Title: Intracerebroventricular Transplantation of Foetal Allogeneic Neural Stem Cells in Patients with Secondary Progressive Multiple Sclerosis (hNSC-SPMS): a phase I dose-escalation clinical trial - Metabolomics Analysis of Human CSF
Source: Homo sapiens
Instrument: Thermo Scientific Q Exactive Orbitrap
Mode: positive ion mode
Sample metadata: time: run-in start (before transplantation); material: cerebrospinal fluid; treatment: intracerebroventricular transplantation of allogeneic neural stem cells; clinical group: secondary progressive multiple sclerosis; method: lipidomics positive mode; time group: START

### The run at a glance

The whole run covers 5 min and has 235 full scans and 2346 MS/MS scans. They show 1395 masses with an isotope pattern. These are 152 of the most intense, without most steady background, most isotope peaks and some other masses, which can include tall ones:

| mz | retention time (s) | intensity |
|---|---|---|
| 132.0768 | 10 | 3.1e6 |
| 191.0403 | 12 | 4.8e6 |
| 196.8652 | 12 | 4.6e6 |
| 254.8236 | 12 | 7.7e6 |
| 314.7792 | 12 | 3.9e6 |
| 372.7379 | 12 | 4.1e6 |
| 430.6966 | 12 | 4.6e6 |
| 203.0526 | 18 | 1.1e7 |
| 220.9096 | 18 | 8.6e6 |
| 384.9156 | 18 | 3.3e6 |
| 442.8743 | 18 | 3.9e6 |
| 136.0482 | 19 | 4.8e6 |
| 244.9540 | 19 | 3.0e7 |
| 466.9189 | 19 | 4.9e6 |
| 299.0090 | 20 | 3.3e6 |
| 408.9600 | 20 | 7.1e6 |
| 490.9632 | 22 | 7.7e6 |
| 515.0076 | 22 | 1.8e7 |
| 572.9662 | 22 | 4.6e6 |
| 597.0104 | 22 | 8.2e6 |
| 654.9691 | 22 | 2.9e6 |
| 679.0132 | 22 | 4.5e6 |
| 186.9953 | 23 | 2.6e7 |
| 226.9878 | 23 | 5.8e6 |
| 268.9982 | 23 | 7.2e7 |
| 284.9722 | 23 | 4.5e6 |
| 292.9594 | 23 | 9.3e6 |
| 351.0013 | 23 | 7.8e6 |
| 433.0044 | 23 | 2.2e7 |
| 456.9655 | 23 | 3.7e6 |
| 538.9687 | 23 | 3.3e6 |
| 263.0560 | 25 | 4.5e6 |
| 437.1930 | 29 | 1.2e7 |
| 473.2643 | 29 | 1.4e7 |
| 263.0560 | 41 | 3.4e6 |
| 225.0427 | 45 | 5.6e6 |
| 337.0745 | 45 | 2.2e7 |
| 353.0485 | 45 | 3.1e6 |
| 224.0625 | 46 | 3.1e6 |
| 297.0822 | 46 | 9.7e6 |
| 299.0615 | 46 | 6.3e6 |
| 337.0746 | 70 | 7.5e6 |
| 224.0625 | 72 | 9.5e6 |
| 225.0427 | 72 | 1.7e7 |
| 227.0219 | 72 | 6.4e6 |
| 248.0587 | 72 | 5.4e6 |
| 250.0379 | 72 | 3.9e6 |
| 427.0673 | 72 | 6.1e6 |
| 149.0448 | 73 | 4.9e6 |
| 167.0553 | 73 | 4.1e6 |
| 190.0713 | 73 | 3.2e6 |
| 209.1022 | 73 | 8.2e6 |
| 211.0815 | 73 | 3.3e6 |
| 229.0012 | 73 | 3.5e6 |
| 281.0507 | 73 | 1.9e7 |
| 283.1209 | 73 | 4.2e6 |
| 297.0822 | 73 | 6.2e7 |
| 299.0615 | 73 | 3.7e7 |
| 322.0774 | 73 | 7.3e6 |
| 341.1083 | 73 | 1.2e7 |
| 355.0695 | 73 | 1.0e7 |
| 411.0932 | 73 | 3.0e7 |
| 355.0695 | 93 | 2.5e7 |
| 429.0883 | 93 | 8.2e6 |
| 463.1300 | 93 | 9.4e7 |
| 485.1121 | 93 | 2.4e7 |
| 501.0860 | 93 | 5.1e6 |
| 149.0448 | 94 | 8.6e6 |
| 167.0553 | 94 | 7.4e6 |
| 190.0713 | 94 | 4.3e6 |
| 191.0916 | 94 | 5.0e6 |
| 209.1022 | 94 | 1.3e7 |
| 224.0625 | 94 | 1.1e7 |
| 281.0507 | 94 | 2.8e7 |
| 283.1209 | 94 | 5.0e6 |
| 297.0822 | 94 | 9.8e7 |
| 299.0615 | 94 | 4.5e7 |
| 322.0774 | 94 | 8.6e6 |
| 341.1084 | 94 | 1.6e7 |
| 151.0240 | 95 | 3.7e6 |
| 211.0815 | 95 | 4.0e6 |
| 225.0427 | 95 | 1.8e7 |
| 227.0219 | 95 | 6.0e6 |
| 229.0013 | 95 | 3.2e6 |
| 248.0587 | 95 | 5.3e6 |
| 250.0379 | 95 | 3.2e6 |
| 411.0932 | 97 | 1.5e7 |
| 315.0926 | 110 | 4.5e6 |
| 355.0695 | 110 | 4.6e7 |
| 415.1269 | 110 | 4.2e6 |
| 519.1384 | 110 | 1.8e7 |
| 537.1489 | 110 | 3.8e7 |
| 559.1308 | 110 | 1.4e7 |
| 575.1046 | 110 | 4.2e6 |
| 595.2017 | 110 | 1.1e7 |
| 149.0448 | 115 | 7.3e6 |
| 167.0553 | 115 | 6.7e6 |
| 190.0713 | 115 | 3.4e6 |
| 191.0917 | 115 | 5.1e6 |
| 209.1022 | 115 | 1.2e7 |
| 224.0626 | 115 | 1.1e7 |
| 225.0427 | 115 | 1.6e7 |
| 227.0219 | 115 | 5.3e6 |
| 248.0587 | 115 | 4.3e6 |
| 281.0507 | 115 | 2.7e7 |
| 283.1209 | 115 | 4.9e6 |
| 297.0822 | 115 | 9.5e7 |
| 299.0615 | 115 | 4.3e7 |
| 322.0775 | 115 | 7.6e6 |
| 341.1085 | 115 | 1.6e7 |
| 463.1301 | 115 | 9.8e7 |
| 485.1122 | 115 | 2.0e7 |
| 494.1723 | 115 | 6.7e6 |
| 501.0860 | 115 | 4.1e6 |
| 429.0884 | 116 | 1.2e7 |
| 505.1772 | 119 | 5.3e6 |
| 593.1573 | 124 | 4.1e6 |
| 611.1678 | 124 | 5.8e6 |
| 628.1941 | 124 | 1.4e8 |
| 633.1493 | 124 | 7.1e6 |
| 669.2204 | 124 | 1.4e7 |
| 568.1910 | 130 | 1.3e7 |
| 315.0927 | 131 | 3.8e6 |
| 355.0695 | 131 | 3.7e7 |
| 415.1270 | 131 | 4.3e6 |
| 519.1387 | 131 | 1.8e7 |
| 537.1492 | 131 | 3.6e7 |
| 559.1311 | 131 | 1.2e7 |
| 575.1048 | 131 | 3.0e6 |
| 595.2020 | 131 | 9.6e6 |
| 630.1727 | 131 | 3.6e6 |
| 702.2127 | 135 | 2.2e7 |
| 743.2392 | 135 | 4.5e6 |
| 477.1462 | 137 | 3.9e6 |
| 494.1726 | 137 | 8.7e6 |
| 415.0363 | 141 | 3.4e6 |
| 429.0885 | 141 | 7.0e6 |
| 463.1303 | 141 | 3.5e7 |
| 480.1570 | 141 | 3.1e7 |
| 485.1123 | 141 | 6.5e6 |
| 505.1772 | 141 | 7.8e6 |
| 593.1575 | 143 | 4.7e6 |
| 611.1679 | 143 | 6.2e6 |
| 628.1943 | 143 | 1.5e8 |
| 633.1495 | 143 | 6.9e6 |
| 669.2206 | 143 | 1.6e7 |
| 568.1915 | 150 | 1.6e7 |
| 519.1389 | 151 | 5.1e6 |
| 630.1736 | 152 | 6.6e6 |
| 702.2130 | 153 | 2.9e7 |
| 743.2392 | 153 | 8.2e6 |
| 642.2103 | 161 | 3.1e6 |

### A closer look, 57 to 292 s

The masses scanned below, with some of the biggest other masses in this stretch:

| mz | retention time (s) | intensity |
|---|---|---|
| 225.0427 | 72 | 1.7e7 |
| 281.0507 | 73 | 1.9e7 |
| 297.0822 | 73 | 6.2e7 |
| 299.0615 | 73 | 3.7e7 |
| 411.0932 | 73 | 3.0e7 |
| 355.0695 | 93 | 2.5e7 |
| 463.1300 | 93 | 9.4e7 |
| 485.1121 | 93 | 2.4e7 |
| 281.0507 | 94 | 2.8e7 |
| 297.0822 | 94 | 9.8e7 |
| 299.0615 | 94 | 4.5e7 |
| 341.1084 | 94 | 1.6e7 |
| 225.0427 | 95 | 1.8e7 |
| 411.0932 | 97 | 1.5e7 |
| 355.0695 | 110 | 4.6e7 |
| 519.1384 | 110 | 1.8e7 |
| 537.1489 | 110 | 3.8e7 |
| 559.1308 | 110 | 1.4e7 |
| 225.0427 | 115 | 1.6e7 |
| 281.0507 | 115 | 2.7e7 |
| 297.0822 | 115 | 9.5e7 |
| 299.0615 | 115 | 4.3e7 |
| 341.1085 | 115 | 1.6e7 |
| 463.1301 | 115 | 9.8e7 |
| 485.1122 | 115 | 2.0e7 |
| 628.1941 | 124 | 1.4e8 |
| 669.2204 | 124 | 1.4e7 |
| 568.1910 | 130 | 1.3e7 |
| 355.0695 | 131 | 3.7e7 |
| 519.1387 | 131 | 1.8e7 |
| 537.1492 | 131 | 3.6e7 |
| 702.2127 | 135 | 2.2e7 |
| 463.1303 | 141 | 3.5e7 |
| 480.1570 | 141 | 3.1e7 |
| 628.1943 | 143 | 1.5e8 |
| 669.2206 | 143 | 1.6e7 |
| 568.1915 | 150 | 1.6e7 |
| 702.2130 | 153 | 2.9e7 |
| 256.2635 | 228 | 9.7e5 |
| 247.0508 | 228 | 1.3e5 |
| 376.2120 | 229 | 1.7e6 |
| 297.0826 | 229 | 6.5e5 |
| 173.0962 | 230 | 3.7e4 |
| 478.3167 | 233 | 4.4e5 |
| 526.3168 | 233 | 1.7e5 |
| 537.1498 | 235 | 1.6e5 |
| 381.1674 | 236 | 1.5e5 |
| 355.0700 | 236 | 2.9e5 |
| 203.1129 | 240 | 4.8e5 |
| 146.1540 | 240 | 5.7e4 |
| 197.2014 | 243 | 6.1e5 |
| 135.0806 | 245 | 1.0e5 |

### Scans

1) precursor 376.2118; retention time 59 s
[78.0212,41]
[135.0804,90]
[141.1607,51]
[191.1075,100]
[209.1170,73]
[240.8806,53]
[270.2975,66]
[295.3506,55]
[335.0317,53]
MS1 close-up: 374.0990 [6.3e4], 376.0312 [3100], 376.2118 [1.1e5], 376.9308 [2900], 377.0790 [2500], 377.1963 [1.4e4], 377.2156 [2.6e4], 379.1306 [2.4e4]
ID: Likely Bisphenol A (2,3-dihydroxypropyl) glycidyl ether, CC(C)(c1ccc(OCC(O)CO)cc1)c1ccc(OCC2CO2)cc1 (C21H26O5, [M+NH4]+). Some main peaks are unassigned, so the spectrum may be mixed.

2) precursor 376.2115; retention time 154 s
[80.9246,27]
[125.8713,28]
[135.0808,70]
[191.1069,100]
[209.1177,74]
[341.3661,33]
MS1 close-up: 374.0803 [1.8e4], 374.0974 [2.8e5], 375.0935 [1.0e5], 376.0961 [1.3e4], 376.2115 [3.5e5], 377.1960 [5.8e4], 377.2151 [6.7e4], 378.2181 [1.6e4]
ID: Likely Bisphenol A (2,3-dihydroxypropyl) glycidyl ether, CC(C)(c1ccc(OCC(O)CO)cc1)c1ccc(OCC2CO2)cc1 (C21H26O5, [M+NH4]+). (p = 0.85). Likely class: Benzene and substituted derivatives.
Peaks:
  209.1177 C12H17O3+ from *C(C)(C)c1ccc(OCC(O)CO)cc1
  191.1069 C12H15O2+ from *C(C)(C)c1ccc(OCC2CO2)cc1
  135.0808 C9H11O+
Structure candidates for C21H26O5 [M+NH4]+, most likely first:
  Bisphenol A (2,3-dihydroxypropyl) glycidyl ether, CC(C)(c1ccc(OCC(O)CO)cc1)c1ccc(OCC2CO2)cc1, p=0.85
  not listed, p=0.15

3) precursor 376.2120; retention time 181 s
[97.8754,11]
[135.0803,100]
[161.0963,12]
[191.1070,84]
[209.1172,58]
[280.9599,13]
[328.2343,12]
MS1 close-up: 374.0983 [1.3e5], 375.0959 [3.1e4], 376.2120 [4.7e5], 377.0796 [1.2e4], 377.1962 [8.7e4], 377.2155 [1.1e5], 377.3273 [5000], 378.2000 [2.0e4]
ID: Likely Bisphenol A (2,3-dihydroxypropyl) glycidyl ether, CC(C)(c1ccc(OCC(O)CO)cc1)c1ccc(OCC2CO2)cc1 (C21H26O5, [M+NH4]+). (p = 0.87).
Peaks:
  209.1172 C12H17O3+ from *C(C)(C)c1ccc(OCC(O)CO)cc1
  191.1070 C12H15O2+ from *C(C)(C)c1ccc(OCC2CO2)cc1
  161.0963 C11H13O+
  135.0803 C9H11O+
Structure candidates for C21H26O5 [M+NH4]+, most likely first:
  Bisphenol A (2,3-dihydroxypropyl) glycidyl ether, CC(C)(c1ccc(OCC(O)CO)cc1)c1ccc(OCC2CO2)cc1, p=0.87
  not listed, p=0.13

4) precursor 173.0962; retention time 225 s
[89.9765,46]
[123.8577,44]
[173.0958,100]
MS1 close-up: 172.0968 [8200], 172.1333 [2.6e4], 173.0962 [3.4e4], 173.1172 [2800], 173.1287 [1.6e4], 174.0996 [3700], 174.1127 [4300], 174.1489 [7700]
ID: Tentative composition C12H13O+. This scan alone may not settle the call.

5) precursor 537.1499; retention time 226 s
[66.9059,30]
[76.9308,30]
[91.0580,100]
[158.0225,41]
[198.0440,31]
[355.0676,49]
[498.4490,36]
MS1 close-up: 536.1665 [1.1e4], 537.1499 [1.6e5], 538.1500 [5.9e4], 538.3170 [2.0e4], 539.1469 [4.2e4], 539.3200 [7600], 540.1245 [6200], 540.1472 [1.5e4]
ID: Reads as siloxane background ion. This scan alone may not settle the call. (p = 0.93)

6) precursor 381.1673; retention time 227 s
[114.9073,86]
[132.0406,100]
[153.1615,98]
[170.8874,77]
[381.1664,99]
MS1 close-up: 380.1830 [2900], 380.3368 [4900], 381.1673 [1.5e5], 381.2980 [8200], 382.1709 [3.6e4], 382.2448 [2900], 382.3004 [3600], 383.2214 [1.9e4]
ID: The ion is C21H26NaO5+. This ion alone may not settle the call. Some main peaks are unassigned, so the spectrum may be mixed.

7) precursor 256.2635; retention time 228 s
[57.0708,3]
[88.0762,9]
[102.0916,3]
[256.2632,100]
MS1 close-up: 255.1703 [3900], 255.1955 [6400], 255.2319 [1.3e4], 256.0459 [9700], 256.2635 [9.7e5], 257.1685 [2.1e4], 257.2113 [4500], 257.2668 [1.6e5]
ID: [M+H]+ of C16H33NO; a weak lead is Palmitamide, CCCCCCCCCCCCCCCC(N)=O or something close to it. (p = 0.52).
Peaks:
  256.2632 C16H34NO+ precursor
  102.0916 C5H12NO+
  88.0762 C4H10NO+
  57.0708 C4H9+
Structure candidates for C16H33NO [M+H]+, most likely first:
  Palmitamide, CCCCCCCCCCCCCCCC(N)=O, p=0.41
  4-Dodecylmorpholine, CCCCCCCCCCCCN1CCOCC1, p=0.14
  2-methyl-N-(10-methylundecyl)propanamide, CC(C)CCCCCCCCCNC(=O)C(C)C, p=0.05
  not listed, p=0.40

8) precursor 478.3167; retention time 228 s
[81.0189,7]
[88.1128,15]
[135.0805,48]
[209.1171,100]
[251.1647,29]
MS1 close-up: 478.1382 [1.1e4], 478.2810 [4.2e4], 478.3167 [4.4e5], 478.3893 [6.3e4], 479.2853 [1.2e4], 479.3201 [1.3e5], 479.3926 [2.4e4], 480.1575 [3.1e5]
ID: Tentative composition C27H44NO6+. (p = 0.81). Likely class: Benzene and substituted derivatives.
Peaks:
  251.1647 C15H23O3+
  209.1171 C12H17O3+
  135.0805 C9H11O+

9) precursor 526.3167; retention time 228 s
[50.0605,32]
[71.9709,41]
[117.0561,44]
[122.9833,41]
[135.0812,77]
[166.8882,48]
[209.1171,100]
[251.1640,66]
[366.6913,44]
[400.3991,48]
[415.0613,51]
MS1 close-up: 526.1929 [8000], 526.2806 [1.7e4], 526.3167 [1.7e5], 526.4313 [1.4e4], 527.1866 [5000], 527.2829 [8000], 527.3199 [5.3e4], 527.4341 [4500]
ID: The ion is C31H44NO6+. This scan alone may not settle the call.

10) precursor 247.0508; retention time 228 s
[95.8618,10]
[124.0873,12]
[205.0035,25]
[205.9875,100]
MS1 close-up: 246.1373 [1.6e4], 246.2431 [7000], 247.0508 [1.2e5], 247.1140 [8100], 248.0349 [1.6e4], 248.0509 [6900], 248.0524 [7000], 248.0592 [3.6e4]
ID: Reads as inorganic or metal-containing ion. This scan alone may not settle the call. (p = 0.78)

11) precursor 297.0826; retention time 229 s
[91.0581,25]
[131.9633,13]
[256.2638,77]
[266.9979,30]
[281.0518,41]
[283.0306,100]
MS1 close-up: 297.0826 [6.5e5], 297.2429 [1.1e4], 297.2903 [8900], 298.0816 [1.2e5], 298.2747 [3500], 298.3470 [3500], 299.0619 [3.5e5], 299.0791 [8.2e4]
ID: Reads as metal adduct ion. (p = 0.76)

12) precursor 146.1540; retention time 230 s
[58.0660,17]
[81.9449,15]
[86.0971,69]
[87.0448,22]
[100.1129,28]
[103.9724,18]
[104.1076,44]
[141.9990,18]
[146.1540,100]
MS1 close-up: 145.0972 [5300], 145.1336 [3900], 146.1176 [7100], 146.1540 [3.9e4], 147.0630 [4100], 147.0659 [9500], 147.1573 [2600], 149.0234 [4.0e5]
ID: Likely formula C8H19NO ([M+H]+, ion C8H20NO+). (p = 0.86). Likely class: Organonitrogen compounds.
Peaks:
  146.1540 C8H20NO+ precursor
  104.1076 C5H14NO+ (loss of C3H6)
  100.1129 C6H14N+ (loss of C2H6O)
  86.0971 C5H12N+ (loss of C3H8O)
  58.0660 C3H8N+ (loss of C5H12O)
Structure candidates for C8H19NO [M+H]+, most likely first:
  N-ethyl-N-propylpropan-1-amine oxide, CCC[N+]([O-])(CC)CCC, p=0.31
  CCCC[N+](C)([O-])CCC (in silico), p=0.06
  not listed, p=0.63

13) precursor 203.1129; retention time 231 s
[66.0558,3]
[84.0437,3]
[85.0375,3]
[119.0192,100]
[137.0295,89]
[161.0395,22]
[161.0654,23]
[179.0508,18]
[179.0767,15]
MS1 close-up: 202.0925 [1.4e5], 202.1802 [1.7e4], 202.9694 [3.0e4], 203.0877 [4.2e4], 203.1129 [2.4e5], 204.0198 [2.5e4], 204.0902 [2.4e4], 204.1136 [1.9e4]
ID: Reads as magnesium adduct ion (MgC8H19O4+). (p = 0.80)

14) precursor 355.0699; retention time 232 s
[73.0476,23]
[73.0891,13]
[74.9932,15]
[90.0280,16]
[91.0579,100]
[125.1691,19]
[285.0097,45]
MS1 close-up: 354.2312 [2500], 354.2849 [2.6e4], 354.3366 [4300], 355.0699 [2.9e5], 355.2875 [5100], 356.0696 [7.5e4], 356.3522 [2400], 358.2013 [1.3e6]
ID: Reads as siloxane background ion. (p = 0.95)

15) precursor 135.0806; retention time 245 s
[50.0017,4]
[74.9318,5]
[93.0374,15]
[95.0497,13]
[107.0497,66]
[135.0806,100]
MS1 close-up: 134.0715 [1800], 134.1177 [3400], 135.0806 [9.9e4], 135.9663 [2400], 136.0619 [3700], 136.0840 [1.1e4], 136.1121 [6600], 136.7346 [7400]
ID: The ion is C9H11O+. (p = 1.00).
Peaks:
  135.0806 C9H11O+ precursor
  107.0497 C7H7O+ (loss of C2H4)
  95.0497 C6H7O+ (loss of C3H4)
Structure candidates, most likely first:
  1-phenoxypropan-2-ol, CC(O)COc1ccccc1 as [M+H-H2O]+, p=0.15
  anol, CC=Cc1ccc(O)cc1 as [M+H]+, p=0.05
  not listed, p=0.80

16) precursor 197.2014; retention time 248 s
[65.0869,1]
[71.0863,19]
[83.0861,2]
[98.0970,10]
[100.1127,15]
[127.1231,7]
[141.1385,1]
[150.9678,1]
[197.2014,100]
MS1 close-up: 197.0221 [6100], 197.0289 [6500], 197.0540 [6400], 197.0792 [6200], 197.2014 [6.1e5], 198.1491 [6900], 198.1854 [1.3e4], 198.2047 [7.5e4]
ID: The ion is C12H25N2+. (p = 0.99).
Peaks:
  197.2014 C12H25N2+ precursor
  141.1385 C8H17N2+ (loss of C4H8)
  127.1231 C7H15N2+ (loss of C5H10)
  100.1127 C6H14N+ (loss of C6H11N)
  98.0970 C6H12N+ (loss of C6H13N)
  83.0861 C6H11+
  71.0863 C5H11+

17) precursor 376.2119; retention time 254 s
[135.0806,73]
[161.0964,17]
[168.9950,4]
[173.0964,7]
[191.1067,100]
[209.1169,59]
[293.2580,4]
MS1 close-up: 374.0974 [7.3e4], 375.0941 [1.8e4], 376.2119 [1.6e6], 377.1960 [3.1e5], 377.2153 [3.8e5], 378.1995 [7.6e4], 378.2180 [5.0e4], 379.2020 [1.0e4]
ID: Level 2: Bisphenol A (2,3-dihydroxypropyl) glycidyl ether | C21H26O5 | [M+NH4]+ | CC(C)(c1ccc(OCC(O)CO)cc1)c1ccc(OCC2CO2)cc1.
Peaks:
  209.1169 C12H17O3+ from *C(C)(C)c1ccc(OCC(O)CO)cc1
  191.1067 C12H15O2+ from *C(C)(C)c1ccc(OCC2CO2)cc1
  173.0964 C12H13O+
  161.0964 C11H13O+
  135.0806 C9H11O+

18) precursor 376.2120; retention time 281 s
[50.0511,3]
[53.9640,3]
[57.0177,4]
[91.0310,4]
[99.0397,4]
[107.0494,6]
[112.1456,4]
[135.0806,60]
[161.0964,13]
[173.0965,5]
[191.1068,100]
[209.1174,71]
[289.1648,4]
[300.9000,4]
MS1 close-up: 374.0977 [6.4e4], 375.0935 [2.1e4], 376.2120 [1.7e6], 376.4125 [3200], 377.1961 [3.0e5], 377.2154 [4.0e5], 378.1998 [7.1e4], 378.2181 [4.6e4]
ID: C21H26O5, seen as [M+NH4]+. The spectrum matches Bisphenol A (2,3-dihydroxypropyl) glycidyl ether, CC(C)(c1ccc(OCC(O)CO)cc1)c1ccc(OCC2CO2)cc1 (MSI level 2). A positional isomer or stereoisomer could give the same spectrum.
Peaks:
  209.1174 C12H17O3+ from *C(C)(C)c1ccc(OCC(O)CO)cc1
  191.1068 C12H15O2+ from *C(C)(C)c1ccc(OCC2CO2)cc1
  173.0965 C12H13O+
  161.0964 C11H13O+
  135.0806 C9H11O+

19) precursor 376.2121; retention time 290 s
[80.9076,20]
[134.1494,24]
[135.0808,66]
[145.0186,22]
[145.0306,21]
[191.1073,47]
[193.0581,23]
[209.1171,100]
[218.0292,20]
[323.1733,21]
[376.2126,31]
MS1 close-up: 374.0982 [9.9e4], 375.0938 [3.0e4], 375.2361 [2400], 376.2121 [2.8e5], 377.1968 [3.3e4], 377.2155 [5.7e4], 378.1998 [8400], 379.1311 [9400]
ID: The ion is C21H30NO5+. (p = 0.97). Likely class: Benzene and substituted derivatives.
Peaks:
  376.2126 C21H30NO5+ precursor
  323.1733 C17H25NO5+•
  209.1171 C12H17O3+
  191.1073 C12H15O2+
  135.0808 C9H11O+

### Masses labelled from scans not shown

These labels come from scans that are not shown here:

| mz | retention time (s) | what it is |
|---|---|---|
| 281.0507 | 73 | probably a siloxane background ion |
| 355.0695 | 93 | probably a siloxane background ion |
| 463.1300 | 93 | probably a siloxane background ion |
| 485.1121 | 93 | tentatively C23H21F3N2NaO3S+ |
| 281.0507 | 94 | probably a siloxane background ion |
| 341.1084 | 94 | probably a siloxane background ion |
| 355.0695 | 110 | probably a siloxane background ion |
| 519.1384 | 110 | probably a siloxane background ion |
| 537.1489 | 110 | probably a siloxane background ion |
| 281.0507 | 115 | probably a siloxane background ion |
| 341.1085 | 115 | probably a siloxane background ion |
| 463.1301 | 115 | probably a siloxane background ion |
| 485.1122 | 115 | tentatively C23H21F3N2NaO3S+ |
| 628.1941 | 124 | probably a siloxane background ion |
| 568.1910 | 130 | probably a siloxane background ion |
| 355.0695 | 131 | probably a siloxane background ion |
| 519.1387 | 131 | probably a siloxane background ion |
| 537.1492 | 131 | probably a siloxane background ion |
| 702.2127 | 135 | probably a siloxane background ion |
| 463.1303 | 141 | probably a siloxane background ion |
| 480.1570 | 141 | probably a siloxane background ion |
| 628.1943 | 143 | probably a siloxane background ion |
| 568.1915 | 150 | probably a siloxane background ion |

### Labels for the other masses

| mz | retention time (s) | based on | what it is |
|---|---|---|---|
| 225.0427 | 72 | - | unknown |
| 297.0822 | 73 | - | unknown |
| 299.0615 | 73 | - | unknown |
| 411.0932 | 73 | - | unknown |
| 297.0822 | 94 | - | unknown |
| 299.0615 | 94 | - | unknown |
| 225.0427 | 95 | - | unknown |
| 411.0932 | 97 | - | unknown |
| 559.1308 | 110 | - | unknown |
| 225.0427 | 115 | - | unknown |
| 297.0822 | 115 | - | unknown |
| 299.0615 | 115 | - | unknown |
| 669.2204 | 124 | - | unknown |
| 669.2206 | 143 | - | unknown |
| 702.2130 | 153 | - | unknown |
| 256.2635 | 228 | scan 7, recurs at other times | tentatively Palmitamide or an isomer, C16H33NO [M+H]+, usually a lab contaminant (perhaps background, or a peak's tail) |
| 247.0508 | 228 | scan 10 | probably an inorganic or metal-containing ion |
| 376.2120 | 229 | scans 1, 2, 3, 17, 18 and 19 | likely Bisphenol A (2,3-dihydroxypropyl) glycidyl ether, C21H26O5 [M+NH4]+ (the spectrum may be mixed), usually a lab contaminant |
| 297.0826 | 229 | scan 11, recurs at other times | probably a metal adduct ion (perhaps background, or a peak's tail) |
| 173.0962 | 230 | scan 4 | tentatively C12H13O+ |
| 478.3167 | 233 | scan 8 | tentatively C27H44NO6+ |
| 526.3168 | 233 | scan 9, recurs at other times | probably C31H44NO6+ (perhaps background, or a peak's tail) |
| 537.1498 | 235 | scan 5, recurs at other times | probably a siloxane background ion (perhaps background, or a peak's tail) |
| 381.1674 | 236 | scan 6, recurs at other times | probably C21H26NaO5+ (the spectrum may be mixed) (perhaps background, or a peak's tail) |
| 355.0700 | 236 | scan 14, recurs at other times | probably a siloxane background ion (perhaps background, or a peak's tail) |
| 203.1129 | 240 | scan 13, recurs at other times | probably a magnesium adduct ion (perhaps background, or a peak's tail) |
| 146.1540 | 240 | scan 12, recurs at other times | probably C8H19NO [M+H]+ (perhaps background, or a peak's tail) |
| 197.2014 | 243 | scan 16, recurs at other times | C12H25N2+ (perhaps background, or a peak's tail) |
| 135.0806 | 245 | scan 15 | C9H11O+ |